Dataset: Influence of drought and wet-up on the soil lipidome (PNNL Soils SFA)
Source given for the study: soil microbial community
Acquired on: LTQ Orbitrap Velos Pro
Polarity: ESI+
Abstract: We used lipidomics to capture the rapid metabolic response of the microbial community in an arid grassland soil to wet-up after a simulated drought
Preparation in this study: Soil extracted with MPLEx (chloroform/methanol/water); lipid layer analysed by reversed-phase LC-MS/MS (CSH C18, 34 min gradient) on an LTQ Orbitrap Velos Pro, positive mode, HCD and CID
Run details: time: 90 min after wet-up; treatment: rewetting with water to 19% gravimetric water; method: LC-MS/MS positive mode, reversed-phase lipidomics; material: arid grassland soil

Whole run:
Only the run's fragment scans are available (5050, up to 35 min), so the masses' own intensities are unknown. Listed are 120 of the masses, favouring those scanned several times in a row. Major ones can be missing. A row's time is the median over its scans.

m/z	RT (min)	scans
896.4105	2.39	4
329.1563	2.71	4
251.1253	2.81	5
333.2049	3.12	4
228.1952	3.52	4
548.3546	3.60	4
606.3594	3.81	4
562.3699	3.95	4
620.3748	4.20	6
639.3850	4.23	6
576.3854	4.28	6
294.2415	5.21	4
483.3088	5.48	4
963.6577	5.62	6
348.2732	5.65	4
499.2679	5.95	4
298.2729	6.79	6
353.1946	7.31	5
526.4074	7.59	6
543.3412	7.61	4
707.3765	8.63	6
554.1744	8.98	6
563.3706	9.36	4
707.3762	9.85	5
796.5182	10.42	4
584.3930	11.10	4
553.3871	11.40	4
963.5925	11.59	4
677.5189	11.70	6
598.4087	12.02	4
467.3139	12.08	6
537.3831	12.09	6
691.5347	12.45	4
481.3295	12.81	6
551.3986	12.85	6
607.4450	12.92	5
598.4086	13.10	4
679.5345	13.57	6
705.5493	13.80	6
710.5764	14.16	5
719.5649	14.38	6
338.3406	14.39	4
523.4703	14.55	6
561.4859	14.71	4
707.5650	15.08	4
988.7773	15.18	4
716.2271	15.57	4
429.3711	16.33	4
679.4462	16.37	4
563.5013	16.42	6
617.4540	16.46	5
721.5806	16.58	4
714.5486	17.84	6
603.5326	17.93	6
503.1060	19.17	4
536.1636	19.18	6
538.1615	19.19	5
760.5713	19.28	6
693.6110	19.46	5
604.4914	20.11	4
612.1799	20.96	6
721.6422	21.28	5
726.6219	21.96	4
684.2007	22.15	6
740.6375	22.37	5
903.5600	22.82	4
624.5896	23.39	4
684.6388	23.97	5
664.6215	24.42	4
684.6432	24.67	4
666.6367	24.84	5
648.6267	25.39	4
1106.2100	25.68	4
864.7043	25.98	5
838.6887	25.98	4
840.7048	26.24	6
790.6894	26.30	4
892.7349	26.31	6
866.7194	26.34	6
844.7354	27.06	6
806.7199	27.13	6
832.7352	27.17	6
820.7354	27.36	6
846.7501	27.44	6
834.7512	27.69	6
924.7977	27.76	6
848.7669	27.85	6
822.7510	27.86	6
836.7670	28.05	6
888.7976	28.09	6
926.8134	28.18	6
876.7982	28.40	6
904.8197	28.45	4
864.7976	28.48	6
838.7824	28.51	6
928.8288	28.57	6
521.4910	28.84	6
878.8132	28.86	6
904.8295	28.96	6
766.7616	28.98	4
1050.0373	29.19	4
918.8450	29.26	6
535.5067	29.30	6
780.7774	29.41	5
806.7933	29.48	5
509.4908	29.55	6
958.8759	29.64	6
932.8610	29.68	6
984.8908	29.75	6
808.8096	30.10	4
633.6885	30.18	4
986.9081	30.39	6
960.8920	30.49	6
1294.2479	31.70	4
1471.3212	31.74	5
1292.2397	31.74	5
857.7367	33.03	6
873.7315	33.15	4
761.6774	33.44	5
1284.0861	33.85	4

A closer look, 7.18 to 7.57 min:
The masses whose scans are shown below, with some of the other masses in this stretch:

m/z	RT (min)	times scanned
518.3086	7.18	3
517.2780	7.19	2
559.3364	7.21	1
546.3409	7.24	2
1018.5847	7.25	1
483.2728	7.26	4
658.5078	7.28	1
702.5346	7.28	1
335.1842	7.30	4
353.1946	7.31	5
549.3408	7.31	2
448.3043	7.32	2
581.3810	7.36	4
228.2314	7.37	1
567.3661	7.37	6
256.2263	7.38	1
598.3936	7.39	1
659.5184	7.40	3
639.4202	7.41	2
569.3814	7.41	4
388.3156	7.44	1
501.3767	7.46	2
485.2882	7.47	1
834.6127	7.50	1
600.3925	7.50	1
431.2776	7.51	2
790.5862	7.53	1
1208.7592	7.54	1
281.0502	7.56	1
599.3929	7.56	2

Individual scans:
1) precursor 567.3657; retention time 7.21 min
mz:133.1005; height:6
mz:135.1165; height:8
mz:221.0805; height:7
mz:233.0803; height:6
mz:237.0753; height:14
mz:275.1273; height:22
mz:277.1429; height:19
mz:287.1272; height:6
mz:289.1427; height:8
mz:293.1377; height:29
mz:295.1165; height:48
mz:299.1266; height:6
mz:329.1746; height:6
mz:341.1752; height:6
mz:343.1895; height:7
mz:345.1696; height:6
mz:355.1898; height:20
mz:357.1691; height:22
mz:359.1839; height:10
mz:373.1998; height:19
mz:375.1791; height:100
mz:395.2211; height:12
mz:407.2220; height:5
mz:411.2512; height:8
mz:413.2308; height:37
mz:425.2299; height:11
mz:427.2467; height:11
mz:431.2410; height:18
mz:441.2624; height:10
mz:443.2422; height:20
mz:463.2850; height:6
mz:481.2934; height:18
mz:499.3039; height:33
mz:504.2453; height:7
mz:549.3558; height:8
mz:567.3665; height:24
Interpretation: Ion formula C35H51O6+; adduct and structure open.
Peak formulas, by exact mass: 133.1005 = C10H13+; 135.1165 = C10H15+; 221.0805 = C12H13O4+; 233.0803 = C13H13O4+; 237.0753 = C12H13O5+; 275.1273 = C16H19O4+; 277.1429 = C16H21O4+; 287.1272 = C17H19O4+; 289.1427 = C17H21O4+; 293.1377 = C16H21O5+; 295.1165 = C15H19O6+; 299.1266 = C18H19O4+; 329.1746 = C20H25O4+; 341.1752 = C21H25O4+; 343.1895 = C21H27O4+; 345.1696 = C20H25O5+; 355.1898 = C22H27O4+; 357.1691 = C21H25O5+; 359.1839 = C21H27O5+; 373.1998 = C22H29O5+ loss of C13H22O; 375.1791 = C21H27O6+ loss of C14H24; 395.2211 = C25H31O4+ loss of C10H20O2; 407.2220 = C26H31O4+ loss of C9H20O2; 411.2512 = C26H35O4+ loss of C9H16O2; 413.2308 = C25H33O5+ loss of C10H18O; 425.2299 = C26H33O5+ loss of C9H18O; 427.2467 = C26H35O5+ loss of C9H16O; 431.2410 = C25H35O6+ loss of C10H16; 441.2624 = C27H37O5+ loss of C8H14O; 443.2422 = C26H35O6+ loss of C9H16; 481.2934 = C30H41O5+ loss of C5H10O; 499.3039 = C30H43O6+ loss of C5H8; 549.3558 = C35H49O5+ loss of H2O; 567.3665 = precursor

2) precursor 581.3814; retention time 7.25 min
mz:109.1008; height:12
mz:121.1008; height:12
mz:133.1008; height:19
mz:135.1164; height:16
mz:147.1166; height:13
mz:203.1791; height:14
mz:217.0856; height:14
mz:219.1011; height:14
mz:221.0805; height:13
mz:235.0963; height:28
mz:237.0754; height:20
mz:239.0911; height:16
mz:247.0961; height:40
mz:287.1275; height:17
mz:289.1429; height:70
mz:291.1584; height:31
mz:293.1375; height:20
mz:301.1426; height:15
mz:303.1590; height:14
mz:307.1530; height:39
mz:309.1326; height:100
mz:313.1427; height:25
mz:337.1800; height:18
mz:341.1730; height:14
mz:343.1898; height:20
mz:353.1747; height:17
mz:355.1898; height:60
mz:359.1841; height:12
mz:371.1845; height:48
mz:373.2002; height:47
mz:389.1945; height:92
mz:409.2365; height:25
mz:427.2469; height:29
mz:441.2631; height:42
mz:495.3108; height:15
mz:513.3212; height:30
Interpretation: Best ion formula, uncertain: C36H53O6+.
Peak formulas, by exact mass: 109.1008 = C8H13+; 121.1008 = C9H13+; 133.1008 = C10H13+; 135.1164 = C10H15+; 147.1166 = C11H15+; 203.1791 = C15H23+; 217.0856 = C13H13O3+; 219.1011 = C13H15O3+; 221.0805 = C12H13O4+; 235.0963 = C13H15O4+; 237.0754 = C12H13O5+; 239.0911 = C12H15O5+; 247.0961 = C14H15O4+; 287.1275 = C17H19O4+; 289.1429 = C17H21O4+; 291.1584 = C17H23O4+; 293.1375 = C16H21O5+; 301.1426 = C18H21O4+; 303.1590 = C18H23O4+; 307.1530 = C17H23O5+; 309.1326 = C16H21O6+; 313.1427 = C19H21O4+; 337.1800 = C22H25O3+; 341.1730 = C21H25O4+; 343.1898 = C21H27O4+; 353.1747 = C22H25O4+; 355.1898 = C22H27O4+; 359.1841 = C21H27O5+; 371.1845 = C22H27O5+; 373.2002 = C22H29O5+; 389.1945 = C22H29O6+ loss of C14H24; 409.2365 = C26H33O4+ loss of C10H20O2; 427.2469 = C26H35O5+ loss of C10H18O; 441.2631 = C27H37O5+ loss of C9H16O; 495.3108 = C31H43O5+ loss of C5H10O; 513.3212 = C31H45O6+ loss of C5H8

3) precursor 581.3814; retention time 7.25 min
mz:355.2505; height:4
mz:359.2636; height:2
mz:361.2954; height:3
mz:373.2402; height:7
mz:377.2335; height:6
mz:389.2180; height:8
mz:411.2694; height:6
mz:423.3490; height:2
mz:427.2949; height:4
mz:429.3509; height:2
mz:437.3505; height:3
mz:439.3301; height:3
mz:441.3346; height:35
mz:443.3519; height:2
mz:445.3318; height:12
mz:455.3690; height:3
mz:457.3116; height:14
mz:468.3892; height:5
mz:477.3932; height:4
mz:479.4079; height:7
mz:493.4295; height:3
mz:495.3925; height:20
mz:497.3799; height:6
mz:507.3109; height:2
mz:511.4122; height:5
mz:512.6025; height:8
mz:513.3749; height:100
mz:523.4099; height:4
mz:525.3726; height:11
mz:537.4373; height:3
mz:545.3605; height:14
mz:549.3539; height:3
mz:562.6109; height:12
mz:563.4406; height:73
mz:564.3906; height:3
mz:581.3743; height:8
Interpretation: Best ion formula, uncertain: C36H53O6+. This scan alone may not settle the call.

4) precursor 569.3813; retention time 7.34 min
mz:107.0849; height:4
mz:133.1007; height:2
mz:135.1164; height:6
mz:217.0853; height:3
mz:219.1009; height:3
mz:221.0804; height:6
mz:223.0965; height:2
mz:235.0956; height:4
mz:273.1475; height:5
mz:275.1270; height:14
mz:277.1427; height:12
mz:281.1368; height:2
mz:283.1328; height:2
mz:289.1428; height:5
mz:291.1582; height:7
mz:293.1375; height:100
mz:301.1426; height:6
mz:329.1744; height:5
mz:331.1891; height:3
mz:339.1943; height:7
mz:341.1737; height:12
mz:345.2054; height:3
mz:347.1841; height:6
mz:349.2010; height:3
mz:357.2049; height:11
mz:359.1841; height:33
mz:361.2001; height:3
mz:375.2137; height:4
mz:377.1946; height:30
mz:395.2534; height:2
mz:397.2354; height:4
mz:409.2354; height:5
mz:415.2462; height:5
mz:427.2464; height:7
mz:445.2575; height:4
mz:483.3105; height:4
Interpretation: C35H53O6+; most likely C35H52O6 as [M+H]+. No structure assigned.
Peak formulas, by exact mass: 107.0849 = C8H11+; 135.1164 = C10H15+; 221.0804 = C12H13O4+; 235.0956 = C13H15O4+; 273.1475 = C17H21O3+; 275.1270 = C16H19O4+; 277.1427 = C16H21O4+; 289.1428 = C17H21O4+; 291.1582 = C17H23O4+; 293.1375 = C16H21O5+; 301.1426 = C18H21O4+; 329.1744 = C20H25O4+; 339.1943 = C22H27O3+; 341.1737 = C21H25O4+; 347.1841 = C20H27O5+; 357.2049 = C22H29O4+; 359.1841 = C21H27O5+; 375.2137 = C22H31O5+ loss of C13H22O; 377.1946 = C21H29O6+ loss of C14H24; 397.2354 = C25H33O4+ loss of C10H20O2; 409.2354 = C26H33O4+ loss of C9H20O2; 415.2462 = C25H35O5+ loss of C10H18O; 427.2464 = C26H35O5+ loss of C9H18O

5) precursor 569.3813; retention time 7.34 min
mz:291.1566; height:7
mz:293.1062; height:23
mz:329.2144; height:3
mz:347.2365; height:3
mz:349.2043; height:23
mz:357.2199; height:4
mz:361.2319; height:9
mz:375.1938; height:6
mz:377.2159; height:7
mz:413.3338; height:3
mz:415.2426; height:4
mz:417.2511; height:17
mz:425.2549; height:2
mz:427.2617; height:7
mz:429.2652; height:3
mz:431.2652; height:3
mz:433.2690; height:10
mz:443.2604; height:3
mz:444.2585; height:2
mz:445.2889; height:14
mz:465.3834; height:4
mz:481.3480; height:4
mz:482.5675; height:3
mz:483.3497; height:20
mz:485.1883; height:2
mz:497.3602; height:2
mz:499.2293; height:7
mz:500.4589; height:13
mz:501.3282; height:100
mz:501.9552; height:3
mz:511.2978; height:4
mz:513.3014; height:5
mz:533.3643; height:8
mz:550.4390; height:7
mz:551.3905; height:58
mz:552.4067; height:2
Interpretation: Best ion formula, uncertain: C35H53O6+. This scan alone may not settle the call. Much of the strong signal is not assigned to this ion.

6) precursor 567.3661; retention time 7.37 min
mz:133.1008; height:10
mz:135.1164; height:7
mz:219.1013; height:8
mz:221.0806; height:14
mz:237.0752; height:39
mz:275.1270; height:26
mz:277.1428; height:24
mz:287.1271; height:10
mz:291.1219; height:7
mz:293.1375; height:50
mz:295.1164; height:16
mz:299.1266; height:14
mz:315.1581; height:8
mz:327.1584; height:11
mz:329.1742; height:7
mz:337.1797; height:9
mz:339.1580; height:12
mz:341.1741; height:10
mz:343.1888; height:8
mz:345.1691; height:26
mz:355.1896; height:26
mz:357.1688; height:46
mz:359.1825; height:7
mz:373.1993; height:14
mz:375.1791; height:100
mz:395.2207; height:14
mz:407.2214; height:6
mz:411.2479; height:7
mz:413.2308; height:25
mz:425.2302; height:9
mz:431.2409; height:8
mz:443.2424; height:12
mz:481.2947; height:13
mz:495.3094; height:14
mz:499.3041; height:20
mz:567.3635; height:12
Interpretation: C35H51O6+; most likely C35H50O6 as [M+H]+. No structure assigned.
Peak formulas, by exact mass: 133.1008 = C10H13+; 135.1164 = C10H15+; 219.1013 = C13H15O3+; 221.0806 = C12H13O4+; 237.0752 = C12H13O5+; 275.1270 = C16H19O4+; 277.1428 = C16H21O4+; 287.1271 = C17H19O4+; 291.1219 = C16H19O5+; 293.1375 = C16H21O5+; 295.1164 = C15H19O6+; 299.1266 = C18H19O4+; 315.1581 = C19H23O4+; 327.1584 = C20H23O4+; 329.1742 = C20H25O4+; 337.1797 = C22H25O3+; 339.1580 = C21H23O4+; 341.1741 = C21H25O4+; 343.1888 = C21H27O4+; 345.1691 = C20H25O5+; 355.1896 = C22H27O4+; 357.1688 = C21H25O5+; 359.1825 = C21H27O5+; 373.1993 = C22H29O5+ loss of C13H22O; 375.1791 = C21H27O6+ loss of C14H24; 395.2207 = C25H31O4+ loss of C10H20O2; 407.2214 = C26H31O4+ loss of C9H20O2; 413.2308 = C25H33O5+ loss of C10H18O; 425.2302 = C26H33O5+ loss of C9H18O; 431.2409 = C25H35O6+ loss of C10H16; 443.2424 = C26H35O6+ loss of C9H16; 481.2947 = C30H41O5+ loss of C5H10O; 495.3094 = C31H43O5+ loss of C4H8O; 499.3041 = C30H43O6+ loss of C5H8; 567.3635 = precursor

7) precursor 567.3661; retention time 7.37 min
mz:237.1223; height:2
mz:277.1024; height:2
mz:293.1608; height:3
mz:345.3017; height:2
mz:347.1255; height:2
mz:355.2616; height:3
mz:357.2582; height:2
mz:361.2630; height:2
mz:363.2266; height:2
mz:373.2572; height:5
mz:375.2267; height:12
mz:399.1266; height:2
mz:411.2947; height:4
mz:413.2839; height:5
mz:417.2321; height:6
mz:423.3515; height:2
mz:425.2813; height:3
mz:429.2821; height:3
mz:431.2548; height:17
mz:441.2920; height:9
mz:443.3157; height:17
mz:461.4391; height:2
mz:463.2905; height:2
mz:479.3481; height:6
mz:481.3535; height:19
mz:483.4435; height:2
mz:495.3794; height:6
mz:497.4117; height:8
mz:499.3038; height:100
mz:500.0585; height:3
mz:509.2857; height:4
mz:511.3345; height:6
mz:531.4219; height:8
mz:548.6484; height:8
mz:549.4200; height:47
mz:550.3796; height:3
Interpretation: C35H51O6+; most likely C35H50O6 as [M+H]+. No structure assigned. This scan alone may not settle the call.
Peak formulas, by exact mass: 373.2572 = C20H37O6+ loss of C15H14; 443.3157 = C28H43O4+ loss of C7H8O2; 479.3481 = C32H47O3+ loss of C3H4O3; 495.3794 = C33H51O3+ loss of C2O3; 499.3038 = C30H43O6+ loss of C5H8

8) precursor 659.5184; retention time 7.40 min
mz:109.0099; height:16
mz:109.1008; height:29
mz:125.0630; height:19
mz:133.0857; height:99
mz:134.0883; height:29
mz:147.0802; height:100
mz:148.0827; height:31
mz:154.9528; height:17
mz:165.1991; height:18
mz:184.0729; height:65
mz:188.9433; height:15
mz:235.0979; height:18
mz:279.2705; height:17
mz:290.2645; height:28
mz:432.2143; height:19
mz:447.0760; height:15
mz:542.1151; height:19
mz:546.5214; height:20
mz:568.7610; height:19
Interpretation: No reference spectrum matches. No confident formula. By mass alone: 133.0857 C6H13O3+, 109.1008 C8H13+.

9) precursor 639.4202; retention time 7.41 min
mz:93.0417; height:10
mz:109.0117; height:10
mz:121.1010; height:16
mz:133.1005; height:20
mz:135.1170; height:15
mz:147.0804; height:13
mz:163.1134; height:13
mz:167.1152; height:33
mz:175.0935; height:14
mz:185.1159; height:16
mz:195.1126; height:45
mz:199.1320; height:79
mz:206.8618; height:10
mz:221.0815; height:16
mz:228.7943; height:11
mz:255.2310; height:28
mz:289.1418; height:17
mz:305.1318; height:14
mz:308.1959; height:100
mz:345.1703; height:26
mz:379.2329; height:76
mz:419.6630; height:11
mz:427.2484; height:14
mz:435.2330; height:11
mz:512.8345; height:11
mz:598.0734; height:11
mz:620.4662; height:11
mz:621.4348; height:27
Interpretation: Ion formula C34H59N2O9+; adduct and structure open. This ion alone may not settle the call.
Peak formulas, by exact mass: 121.1010 = C9H13+; 133.1005 = C10H13+; 135.1170 = C10H15+; 147.0804 = C10H11O+; 185.1159 = C10H17O3+; 195.1126 = C10H15N2O2+; 199.1320 = C11H19O3+; 255.2310 = C16H31O2+; 289.1418 = C17H21O4+; 305.1318 = C24H17+; 308.1959 = C18H28O4+•; 345.1703 = C23H23NO2+•; 379.2329 = C18H35O8+; 435.2330 = C19H35N2O9+

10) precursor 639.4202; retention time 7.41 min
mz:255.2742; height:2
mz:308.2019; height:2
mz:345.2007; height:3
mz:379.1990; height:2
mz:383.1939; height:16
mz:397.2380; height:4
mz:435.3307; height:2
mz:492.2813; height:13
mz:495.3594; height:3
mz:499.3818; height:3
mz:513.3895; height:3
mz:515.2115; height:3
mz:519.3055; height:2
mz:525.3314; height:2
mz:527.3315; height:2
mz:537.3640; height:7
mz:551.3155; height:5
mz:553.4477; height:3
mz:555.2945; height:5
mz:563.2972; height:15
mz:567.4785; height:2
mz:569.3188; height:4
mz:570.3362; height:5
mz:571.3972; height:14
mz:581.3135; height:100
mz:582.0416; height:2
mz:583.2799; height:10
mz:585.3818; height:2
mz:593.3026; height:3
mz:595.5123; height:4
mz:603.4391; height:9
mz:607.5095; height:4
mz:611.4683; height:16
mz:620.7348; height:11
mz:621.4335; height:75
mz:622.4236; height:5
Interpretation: Ion formula C34H59N2O9+; adduct and structure open. This ion alone may not settle the call. Much of the strong signal is not assigned to this ion.

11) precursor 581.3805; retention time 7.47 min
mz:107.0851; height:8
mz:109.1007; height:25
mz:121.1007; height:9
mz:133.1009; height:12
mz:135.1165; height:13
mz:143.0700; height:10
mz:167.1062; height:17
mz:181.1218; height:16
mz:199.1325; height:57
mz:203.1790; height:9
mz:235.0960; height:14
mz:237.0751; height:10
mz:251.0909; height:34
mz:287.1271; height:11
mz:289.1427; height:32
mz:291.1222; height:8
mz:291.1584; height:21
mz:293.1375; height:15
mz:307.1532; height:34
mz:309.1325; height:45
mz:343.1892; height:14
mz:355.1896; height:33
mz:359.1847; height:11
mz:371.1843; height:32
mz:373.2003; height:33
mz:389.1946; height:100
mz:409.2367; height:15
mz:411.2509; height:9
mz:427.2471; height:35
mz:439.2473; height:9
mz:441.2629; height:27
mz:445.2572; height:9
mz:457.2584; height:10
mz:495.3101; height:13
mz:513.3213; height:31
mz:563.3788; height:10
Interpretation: Best ion formula, uncertain: C36H53O6+.
Peak formulas, by exact mass: 107.0851 = C8H11+; 109.1007 = C8H13+; 121.1007 = C9H13+; 133.1009 = C10H13+; 135.1165 = C10H15+; 143.0700 = C7H11O3+; 167.1062 = C10H15O2+; 181.1218 = C11H17O2+; 199.1325 = C11H19O3+; 203.1790 = C15H23+; 235.0960 = C13H15O4+; 237.0751 = C12H13O5+; 251.0909 = C13H15O5+; 287.1271 = C17H19O4+; 289.1427 = C17H21O4+; 291.1222 = C16H19O5+; 291.1584 = C17H23O4+; 293.1375 = C16H21O5+; 307.1532 = C17H23O5+; 309.1325 = C16H21O6+; 343.1892 = C21H27O4+; 355.1896 = C22H27O4+; 359.1847 = C21H27O5+; 371.1843 = C22H27O5+; 373.2003 = C22H29O5+; 389.1946 = C22H29O6+ loss of C14H24; 409.2367 = C26H33O4+ loss of C10H20O2; 411.2509 = C26H35O4+ loss of C10H18O2; 427.2471 = C26H35O5+ loss of C10H18O; 439.2473 = C27H35O5+ loss of C9H18O; 441.2629 = C27H37O5+ loss of C9H16O; 445.2572 = C26H37O6+ loss of C10H16; 457.2584 = C27H37O6+ loss of C9H16; 495.3101 = C31H43O5+ loss of C5H10O; 513.3213 = C31H45O6+ loss of C5H8

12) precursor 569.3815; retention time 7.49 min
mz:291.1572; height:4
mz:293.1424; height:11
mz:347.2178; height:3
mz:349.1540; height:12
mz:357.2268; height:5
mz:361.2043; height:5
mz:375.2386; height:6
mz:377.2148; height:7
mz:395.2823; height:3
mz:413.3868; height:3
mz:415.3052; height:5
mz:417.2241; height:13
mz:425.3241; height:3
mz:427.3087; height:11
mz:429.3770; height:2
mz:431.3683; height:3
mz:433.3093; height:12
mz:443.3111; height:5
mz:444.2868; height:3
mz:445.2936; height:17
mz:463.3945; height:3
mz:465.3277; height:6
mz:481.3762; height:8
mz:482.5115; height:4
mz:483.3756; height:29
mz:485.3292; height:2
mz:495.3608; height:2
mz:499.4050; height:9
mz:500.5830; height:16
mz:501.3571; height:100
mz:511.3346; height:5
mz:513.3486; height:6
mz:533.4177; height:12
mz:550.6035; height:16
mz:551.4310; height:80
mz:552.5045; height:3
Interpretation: Ion formula C35H53O6+; adduct and structure open. This scan alone may not settle the call. Much of the strong signal is not assigned to this ion.

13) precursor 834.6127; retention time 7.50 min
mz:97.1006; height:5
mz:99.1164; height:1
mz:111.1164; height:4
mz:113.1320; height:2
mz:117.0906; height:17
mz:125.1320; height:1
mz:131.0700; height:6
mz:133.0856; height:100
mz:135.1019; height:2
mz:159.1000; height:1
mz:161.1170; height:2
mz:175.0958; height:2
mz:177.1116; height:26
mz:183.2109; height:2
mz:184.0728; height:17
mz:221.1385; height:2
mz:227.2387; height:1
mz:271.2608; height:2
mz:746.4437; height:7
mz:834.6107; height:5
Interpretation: C41H88NO15+; most likely C41H84O15 as [M+NH4]+. No structure assigned.
Peak formulas, by exact mass: 97.1006 = C7H13+; 117.0906 = C6H13O2+; 131.0700 = C6H11O3+; 133.0856 = C6H13O3+; 177.1116 = C8H17O4+; 834.6107 = precursor

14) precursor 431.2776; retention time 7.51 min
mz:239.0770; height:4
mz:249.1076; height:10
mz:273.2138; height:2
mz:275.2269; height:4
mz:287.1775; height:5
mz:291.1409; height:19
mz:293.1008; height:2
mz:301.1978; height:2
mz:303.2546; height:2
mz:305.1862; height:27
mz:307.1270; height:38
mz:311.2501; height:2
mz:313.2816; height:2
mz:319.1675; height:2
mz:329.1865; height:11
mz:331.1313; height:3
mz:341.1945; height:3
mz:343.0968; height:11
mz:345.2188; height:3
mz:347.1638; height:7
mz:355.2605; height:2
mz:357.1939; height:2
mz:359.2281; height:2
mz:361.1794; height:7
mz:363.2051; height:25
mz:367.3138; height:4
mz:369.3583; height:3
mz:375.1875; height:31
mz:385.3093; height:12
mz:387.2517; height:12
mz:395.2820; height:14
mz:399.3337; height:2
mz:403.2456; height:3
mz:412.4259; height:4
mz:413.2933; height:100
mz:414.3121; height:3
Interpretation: Ion formula C26H39O5+; adduct and structure open. This scan alone may not settle the call. Much of the strong signal is not assigned to this ion.

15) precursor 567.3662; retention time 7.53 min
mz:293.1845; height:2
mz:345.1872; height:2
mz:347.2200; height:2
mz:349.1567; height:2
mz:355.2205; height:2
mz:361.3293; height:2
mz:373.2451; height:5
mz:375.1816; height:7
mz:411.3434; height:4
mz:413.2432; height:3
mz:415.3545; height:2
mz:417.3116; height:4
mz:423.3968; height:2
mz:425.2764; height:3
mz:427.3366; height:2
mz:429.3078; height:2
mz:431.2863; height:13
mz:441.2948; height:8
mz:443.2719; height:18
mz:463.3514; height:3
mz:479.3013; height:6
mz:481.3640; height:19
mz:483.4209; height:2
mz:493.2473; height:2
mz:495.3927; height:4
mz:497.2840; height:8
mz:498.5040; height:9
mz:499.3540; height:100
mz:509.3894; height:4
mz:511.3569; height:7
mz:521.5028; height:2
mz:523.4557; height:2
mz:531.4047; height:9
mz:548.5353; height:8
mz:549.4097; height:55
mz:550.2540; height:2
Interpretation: Ion formula C35H51O6+; adduct and structure open. This scan alone may not settle the call.

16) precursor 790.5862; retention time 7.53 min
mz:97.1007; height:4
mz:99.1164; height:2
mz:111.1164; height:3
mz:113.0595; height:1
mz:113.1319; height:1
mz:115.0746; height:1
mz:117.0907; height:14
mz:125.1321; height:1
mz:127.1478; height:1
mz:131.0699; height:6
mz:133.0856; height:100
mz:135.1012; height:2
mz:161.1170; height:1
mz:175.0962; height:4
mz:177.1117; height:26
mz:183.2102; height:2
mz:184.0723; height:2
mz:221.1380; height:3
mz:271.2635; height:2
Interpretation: C39H84NO14+; most likely C39H80O14 as [M+NH4]+. No structure assigned. Class: Organooxygen compounds.
Chance of each structure for C39H80O14 [M+NH4]+: CCCCCCCCCCCCCOCCOCCOCCOCCOCCOCCOCCOCCOCCOCCOCCOCCOCCO (29%); CC(C)CCCCCCCCCCOCCOCCOCCOCCOCCOCCOCCOCCOCCOCCOCCOCCOCCO (11%); none of these (60%)
Peak formulas, by exact mass: 97.1007 = C7H13+; 117.0907 = C6H13O2+; 131.0699 = C6H11O3+; 133.0856 = C6H13O3+; 177.1117 = C8H17O4+

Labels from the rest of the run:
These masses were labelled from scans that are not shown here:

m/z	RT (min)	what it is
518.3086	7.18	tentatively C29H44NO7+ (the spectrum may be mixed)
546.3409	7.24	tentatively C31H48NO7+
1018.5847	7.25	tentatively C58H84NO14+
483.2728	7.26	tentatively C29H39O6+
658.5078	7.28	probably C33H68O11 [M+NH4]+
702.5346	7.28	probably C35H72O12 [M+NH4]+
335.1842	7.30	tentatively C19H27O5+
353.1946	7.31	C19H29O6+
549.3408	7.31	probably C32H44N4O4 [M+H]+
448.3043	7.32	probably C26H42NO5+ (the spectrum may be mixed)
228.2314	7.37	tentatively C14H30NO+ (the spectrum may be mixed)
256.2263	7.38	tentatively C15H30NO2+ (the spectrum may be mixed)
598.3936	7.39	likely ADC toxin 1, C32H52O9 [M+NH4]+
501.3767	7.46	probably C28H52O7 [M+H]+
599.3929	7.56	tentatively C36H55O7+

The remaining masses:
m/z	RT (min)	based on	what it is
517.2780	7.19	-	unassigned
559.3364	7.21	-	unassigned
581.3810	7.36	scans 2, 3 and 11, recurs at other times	tentatively C36H53O6+ (perhaps background, or a peak's tail)
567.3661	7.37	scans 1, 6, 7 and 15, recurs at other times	probably C35H50O6 [M+H]+ (perhaps background, or a peak's tail)
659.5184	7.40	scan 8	unassigned
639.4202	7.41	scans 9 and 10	probably C34H59N2O9+
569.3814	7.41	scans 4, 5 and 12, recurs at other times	probably C35H52O6 [M+H]+ (perhaps background, or a peak's tail)
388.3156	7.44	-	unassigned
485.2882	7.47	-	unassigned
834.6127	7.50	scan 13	probably C41H84O15 [M+NH4]+
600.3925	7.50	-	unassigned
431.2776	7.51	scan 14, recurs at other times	probably C26H39O5+ (the spectrum may be mixed) (perhaps background, or a peak's tail)
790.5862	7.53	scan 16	probably C39H80O14 [M+NH4]+
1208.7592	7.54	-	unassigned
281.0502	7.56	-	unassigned